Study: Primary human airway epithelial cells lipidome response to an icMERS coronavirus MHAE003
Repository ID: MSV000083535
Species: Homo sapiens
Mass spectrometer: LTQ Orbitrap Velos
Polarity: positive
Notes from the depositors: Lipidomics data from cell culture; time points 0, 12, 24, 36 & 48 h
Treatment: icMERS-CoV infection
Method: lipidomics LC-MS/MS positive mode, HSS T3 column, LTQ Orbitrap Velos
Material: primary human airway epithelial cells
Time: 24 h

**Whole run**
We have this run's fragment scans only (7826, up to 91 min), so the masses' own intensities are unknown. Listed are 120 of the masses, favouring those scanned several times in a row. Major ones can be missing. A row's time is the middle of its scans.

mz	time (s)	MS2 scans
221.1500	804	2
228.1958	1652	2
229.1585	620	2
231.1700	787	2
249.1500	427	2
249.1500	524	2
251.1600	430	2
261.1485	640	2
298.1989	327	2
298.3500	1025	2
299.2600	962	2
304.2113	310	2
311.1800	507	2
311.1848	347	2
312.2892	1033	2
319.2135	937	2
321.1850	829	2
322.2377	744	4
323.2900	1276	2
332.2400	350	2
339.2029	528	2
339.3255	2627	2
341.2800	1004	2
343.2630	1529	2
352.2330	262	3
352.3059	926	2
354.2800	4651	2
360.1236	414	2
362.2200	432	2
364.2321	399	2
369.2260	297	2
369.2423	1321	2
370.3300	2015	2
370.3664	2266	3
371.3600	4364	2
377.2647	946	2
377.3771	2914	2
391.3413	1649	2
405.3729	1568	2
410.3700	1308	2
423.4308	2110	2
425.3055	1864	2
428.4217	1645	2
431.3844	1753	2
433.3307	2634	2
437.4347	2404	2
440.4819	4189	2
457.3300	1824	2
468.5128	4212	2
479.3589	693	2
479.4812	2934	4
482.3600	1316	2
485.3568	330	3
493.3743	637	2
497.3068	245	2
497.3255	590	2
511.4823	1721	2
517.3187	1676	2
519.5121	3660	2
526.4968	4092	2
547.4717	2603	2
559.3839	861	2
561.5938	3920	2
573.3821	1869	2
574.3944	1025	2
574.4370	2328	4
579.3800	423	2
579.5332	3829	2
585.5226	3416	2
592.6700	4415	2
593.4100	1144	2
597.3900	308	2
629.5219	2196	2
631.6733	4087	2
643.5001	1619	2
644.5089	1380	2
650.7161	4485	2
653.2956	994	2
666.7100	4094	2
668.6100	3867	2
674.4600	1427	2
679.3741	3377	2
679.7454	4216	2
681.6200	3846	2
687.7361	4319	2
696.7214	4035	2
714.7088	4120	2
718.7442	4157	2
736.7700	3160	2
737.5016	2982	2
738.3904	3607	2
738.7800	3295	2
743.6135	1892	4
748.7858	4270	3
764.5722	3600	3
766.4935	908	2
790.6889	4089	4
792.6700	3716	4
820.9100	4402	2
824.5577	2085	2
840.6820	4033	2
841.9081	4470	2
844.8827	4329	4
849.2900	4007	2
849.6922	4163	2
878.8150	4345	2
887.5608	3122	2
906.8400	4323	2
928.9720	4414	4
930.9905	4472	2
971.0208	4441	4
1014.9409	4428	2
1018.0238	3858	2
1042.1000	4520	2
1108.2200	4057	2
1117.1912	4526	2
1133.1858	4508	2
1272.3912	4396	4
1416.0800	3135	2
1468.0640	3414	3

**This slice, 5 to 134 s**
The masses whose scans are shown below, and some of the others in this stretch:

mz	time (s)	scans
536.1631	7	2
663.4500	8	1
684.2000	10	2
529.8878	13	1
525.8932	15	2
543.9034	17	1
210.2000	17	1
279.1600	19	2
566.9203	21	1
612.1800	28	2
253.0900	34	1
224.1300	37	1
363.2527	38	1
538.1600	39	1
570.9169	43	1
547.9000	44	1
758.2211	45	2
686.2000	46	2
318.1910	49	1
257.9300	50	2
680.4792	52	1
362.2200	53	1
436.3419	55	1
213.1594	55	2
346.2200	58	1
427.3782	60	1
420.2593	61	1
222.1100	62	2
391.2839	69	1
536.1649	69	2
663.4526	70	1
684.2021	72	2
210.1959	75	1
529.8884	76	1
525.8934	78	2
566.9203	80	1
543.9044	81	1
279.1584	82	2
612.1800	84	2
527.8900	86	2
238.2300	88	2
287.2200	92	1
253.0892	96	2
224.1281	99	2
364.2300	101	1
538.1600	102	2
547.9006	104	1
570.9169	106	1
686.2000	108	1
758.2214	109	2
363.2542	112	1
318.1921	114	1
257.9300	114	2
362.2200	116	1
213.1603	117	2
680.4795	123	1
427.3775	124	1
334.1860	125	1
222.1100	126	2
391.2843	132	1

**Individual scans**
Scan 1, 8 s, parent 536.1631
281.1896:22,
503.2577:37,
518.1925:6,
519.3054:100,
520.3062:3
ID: Ion formula probably C26H26F4N3O3S+. A better scan would help confirm this. Much of the strong signal is not assigned to this ion.

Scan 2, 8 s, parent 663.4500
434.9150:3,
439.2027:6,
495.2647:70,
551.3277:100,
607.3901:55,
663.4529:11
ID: Likely Tris(2,4-di-tert-butylphenyl)phosphate, CC(C)(C)c1ccc(OP(=O)(Oc2ccc(C(C)(C)C)cc2C(C)(C)C)Oc2ccc(C(C)(C)C)cc2C(C)(C)C)c(C(C)(C)C)c1 (C42H63O4P, [M+H]+). Class: Organic phosphoric acids and derivatives.
Peak formulas, by exact mass: 663.4529: C42H64O4P+ (precursor); 607.3901: C38H56O4P+ (loss of C4H8); 551.3277: C34H48O4P+; 495.2647: C30H40O4P+; 439.2027: C26H32O4P+
Possible structures for C42H63O4P [M+H]+ (probability): Tris(2,4-di-tert-butylphenyl)phosphate, CC(C)(C)c1ccc(OP(=O)(Oc2ccc(C(C)(C)C)cc2C(C)(C)C)Oc2ccc(C(C)(C)C)cc2C(C)(C)C)c(C(C)(C)C)c1 (0.80); tris(3,5-ditert-butylphenyl) phosphate, CC(C)(C)c1cc(OP(=O)(Oc2cc(C(C)(C)C)cc(C(C)(C)C)c2)Oc2cc(C(C)(C)C)cc(C(C)(C)C)c2)cc(C(C)(C)C)c1 (0.04); not listed (0.16)

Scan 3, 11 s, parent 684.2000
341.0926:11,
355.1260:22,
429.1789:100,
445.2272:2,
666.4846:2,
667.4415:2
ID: Reads as siloxane background ion. A better scan would help confirm this.

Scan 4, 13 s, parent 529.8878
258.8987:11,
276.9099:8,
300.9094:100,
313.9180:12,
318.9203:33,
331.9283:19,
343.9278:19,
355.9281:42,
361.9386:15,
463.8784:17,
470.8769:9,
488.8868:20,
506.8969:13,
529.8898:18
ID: Reads as inorganic or metal-containing ion.

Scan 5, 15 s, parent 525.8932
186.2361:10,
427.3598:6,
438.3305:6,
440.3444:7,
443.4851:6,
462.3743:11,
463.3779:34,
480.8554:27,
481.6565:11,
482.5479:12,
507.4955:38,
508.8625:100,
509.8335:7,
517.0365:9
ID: Reads as inorganic or metal-containing ion. A better scan would help confirm this.

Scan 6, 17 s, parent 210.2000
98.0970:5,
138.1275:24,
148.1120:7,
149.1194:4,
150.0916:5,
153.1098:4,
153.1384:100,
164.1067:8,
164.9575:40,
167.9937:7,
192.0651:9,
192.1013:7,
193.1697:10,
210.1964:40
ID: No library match. No confident formula.

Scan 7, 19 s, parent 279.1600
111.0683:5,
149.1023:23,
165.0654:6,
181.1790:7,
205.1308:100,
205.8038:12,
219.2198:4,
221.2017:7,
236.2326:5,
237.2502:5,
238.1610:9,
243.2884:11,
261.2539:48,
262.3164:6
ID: Ion formula probably C16H23O4+. A better scan would help confirm this. Much of the strong signal is not assigned to this ion.

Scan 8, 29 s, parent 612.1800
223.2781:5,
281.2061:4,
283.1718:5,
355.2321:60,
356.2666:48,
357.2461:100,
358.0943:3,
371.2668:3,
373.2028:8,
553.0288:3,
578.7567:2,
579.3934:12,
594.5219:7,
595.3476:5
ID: Reads as siloxane background ion. A better scan would help confirm this.

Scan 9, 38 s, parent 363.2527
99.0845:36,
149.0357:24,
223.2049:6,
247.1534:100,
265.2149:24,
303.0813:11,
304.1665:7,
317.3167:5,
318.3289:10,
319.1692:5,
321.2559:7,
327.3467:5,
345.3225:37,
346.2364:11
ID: Ion formula probably C22H35O4+. Much of the strong signal is not assigned to this ion.

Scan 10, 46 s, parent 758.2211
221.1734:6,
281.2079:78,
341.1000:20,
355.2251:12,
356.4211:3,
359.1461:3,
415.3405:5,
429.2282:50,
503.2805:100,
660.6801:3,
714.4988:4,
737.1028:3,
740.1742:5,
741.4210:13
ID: Reads as siloxane background ion. A better scan would help confirm this.

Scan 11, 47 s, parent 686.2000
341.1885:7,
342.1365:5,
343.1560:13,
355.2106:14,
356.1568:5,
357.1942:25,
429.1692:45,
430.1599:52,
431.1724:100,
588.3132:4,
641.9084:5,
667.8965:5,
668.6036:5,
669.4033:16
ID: Reads as siloxane background ion. A better scan would help confirm this.

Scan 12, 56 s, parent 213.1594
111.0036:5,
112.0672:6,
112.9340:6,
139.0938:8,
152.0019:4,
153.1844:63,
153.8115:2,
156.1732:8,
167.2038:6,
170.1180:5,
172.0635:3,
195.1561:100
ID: Composition C11H21N2O2+; not identified further. A better scan would help confirm this. Much of the strong signal is not assigned to this ion.

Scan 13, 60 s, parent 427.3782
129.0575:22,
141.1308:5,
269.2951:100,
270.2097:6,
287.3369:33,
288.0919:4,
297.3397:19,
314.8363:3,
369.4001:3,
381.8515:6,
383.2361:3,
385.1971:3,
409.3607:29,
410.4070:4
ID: Ion formula probably C26H51O4+. A better scan would help confirm this. Much of the strong signal is not assigned to this ion.

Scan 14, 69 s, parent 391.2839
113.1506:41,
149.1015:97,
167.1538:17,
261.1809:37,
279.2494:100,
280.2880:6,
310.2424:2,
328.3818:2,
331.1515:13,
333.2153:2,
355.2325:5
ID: Ion formula probably C24H39O4+. A better scan would help confirm this. Much of the strong signal is not assigned to this ion.

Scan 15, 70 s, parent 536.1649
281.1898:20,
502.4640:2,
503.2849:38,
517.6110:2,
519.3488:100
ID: Reads as siloxane background ion. A better scan would help confirm this.

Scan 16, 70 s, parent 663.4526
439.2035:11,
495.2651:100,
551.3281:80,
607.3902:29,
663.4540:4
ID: Likely Tris(2,4-di-tert-butylphenyl)phosphate, CC(C)(C)c1ccc(OP(=O)(Oc2ccc(C(C)(C)C)cc2C(C)(C)C)Oc2ccc(C(C)(C)C)cc2C(C)(C)C)c(C(C)(C)C)c1 (C42H63O4P, [M+H]+). Class: Organic phosphoric acids and derivatives.
Peak formulas, by exact mass: 663.4540: C42H64O4P+ (precursor); 607.3902: C38H56O4P+ (loss of C4H8); 551.3281: C34H48O4P+; 495.2651: C30H40O4P+; 439.2035: C26H32O4P+
Possible structures for C42H63O4P [M+H]+ (probability): Tris(2,4-di-tert-butylphenyl)phosphate, CC(C)(C)c1ccc(OP(=O)(Oc2ccc(C(C)(C)C)cc2C(C)(C)C)Oc2ccc(C(C)(C)C)cc2C(C)(C)C)c(C(C)(C)C)c1 (0.80); tris(3,5-ditert-butylphenyl) phosphate, CC(C)(C)c1cc(OP(=O)(Oc2cc(C(C)(C)C)cc(C(C)(C)C)c2)Oc2cc(C(C)(C)C)cc(C(C)(C)C)c2)cc(C(C)(C)C)c1 (0.04); not listed (0.16)

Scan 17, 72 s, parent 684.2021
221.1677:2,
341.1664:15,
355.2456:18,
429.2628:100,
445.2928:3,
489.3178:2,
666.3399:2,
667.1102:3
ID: Reads as siloxane background ion. A better scan would help confirm this.

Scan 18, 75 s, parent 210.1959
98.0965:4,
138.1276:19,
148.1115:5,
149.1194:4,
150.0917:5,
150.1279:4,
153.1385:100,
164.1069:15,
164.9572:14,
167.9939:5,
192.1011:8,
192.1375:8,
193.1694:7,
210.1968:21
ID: C12H24N3+; most likely C12H23N3 as [M+H]+. No structure assigned. A better scan would help confirm this.
Peak formulas, by exact mass: 210.1968: C12H24N3+ (precursor); 193.1694: C12H21N2+ (loss of NH3); 153.1385: C9H17N2+ (loss of C3H7N); 138.1276: C9H16N+ (loss of C3H8N2); 98.0965: C6H12N+

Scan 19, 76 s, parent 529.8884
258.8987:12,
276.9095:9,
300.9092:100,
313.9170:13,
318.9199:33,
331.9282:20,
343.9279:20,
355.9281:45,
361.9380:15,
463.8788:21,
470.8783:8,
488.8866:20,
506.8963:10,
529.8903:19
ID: Reads as inorganic or metal-containing ion.

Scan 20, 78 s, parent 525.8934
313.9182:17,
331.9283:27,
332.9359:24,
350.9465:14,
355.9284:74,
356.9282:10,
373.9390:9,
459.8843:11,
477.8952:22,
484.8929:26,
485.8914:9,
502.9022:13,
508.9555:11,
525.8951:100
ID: Reads as inorganic or metal-containing ion.

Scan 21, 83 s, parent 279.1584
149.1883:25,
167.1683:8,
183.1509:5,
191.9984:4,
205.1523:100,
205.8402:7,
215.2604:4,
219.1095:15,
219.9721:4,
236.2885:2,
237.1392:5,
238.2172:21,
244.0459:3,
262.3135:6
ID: Ion formula probably C16H23O4+. A better scan would help confirm this. Much of the strong signal is not assigned to this ion.

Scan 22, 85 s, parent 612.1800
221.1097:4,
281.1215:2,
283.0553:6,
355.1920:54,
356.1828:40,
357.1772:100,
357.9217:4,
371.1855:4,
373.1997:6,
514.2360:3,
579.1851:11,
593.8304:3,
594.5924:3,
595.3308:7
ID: Reads as siloxane background ion. A better scan would help confirm this.

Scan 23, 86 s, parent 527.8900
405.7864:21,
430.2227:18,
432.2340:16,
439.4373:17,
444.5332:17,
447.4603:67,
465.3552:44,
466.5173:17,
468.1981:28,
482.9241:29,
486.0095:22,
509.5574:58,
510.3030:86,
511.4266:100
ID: Reads as inorganic or metal-containing ion. A better scan would help confirm this.

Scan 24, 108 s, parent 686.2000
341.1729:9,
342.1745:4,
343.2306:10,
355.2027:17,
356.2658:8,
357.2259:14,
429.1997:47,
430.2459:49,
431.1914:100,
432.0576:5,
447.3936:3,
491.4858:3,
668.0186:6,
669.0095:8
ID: Reads as siloxane background ion. A better scan would help confirm this.

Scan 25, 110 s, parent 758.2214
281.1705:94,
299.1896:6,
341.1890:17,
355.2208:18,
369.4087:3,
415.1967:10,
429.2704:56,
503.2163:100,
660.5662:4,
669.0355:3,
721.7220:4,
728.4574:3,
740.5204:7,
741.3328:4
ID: Reads as siloxane background ion. A better scan would help confirm this.

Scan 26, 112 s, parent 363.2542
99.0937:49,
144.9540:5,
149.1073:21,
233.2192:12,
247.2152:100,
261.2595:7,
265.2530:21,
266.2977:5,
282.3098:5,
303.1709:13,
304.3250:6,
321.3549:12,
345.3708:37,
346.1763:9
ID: Ion formula probably C22H35O4+. A better scan would help confirm this. Much of the strong signal is not assigned to this ion.

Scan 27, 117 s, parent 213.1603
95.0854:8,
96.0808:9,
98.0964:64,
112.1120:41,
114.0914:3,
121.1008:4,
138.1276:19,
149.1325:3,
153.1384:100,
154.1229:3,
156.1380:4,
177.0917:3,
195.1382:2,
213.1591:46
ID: C11H21N2O2+; most likely C11H20N2O2 as [M+H]+. No structure assigned.
Peak formulas, by exact mass: 213.1591: C11H21N2O2+ (precursor); 153.1384: C9H17N2+ (loss of C2H4O2); 138.1276: C9H16N+ (loss of C2H5NO2); 112.1120: C7H14N+; 98.0964: C6H12N+; 96.0808: C6H10N+; 95.0854: C7H11+

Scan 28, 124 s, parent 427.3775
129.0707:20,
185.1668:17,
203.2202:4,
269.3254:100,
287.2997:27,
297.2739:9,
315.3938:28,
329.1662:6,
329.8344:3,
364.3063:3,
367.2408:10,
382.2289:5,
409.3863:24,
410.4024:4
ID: Ion formula probably C26H51O4+. A better scan would help confirm this. Much of the strong signal is not assigned to this ion.

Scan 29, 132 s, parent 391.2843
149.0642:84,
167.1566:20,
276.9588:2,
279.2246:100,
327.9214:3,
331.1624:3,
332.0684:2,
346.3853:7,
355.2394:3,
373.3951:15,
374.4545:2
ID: Ion formula probably C24H39O4+. A better scan would help confirm this. Much of the strong signal is not assigned to this ion.

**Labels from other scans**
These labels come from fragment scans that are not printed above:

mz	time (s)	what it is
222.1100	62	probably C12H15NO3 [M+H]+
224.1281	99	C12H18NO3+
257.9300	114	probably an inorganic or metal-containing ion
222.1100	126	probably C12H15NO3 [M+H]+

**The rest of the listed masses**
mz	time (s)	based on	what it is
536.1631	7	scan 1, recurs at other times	tentatively C26H26F4N3O3S+ (the spectrum may be mixed) (perhaps background, or a peak's tail)
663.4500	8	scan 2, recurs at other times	likely Tris(2,4-di-tert-butylphenyl)phosphate, C42H63O4P [M+H]+, usually a lab contaminant (perhaps background, or a peak's tail)
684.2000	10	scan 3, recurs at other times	probably a siloxane background ion (perhaps background, or a peak's tail)
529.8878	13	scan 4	probably an inorganic or metal-containing ion
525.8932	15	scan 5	probably an inorganic or metal-containing ion
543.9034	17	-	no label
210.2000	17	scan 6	no label
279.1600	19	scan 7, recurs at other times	tentatively C16H23O4+ (the spectrum may be mixed) (perhaps background, or a peak's tail)
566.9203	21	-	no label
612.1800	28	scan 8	probably a siloxane background ion
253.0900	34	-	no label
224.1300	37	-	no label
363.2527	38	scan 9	tentatively C22H35O4+ (the spectrum may be mixed)
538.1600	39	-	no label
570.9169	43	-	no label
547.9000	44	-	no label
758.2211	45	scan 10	probably a siloxane background ion
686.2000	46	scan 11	probably a siloxane background ion
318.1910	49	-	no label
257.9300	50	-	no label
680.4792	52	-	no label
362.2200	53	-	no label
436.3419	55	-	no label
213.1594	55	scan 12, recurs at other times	probably C11H21N2O2+ (the spectrum may be mixed) (perhaps background, or a peak's tail)
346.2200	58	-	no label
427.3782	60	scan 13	tentatively C26H51O4+ (the spectrum may be mixed)
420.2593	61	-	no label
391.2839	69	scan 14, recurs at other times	tentatively C24H39O4+ (the spectrum may be mixed) (perhaps background, or a peak's tail)
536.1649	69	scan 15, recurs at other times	probably a siloxane background ion (perhaps background, or a peak's tail)
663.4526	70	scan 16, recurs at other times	likely Tris(2,4-di-tert-butylphenyl)phosphate, C42H63O4P [M+H]+, usually a lab contaminant (perhaps background, or a peak's tail)
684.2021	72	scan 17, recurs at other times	probably a siloxane background ion (perhaps background, or a peak's tail)
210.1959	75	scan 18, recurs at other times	probably C12H23N3 [M+H]+ (perhaps background, or a peak's tail)
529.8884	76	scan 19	probably an inorganic or metal-containing ion
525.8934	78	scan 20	probably an inorganic or metal-containing ion
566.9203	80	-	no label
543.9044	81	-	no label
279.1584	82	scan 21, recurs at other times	tentatively C16H23O4+ (the spectrum may be mixed) (perhaps background, or a peak's tail)
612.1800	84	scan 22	probably a siloxane background ion
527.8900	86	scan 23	probably an inorganic or metal-containing ion
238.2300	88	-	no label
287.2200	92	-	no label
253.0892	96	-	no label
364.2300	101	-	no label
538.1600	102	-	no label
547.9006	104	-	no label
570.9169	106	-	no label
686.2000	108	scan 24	probably a siloxane background ion
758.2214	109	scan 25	probably a siloxane background ion
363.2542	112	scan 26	tentatively C22H35O4+ (the spectrum may be mixed)
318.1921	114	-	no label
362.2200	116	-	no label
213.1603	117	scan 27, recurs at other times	probably C11H20N2O2 [M+H]+ (perhaps background, or a peak's tail)
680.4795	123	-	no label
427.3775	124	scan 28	tentatively C26H51O4+ (the spectrum may be mixed)
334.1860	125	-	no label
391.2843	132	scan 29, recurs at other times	tentatively C24H39O4+ (the spectrum may be mixed) (perhaps background, or a peak's tail)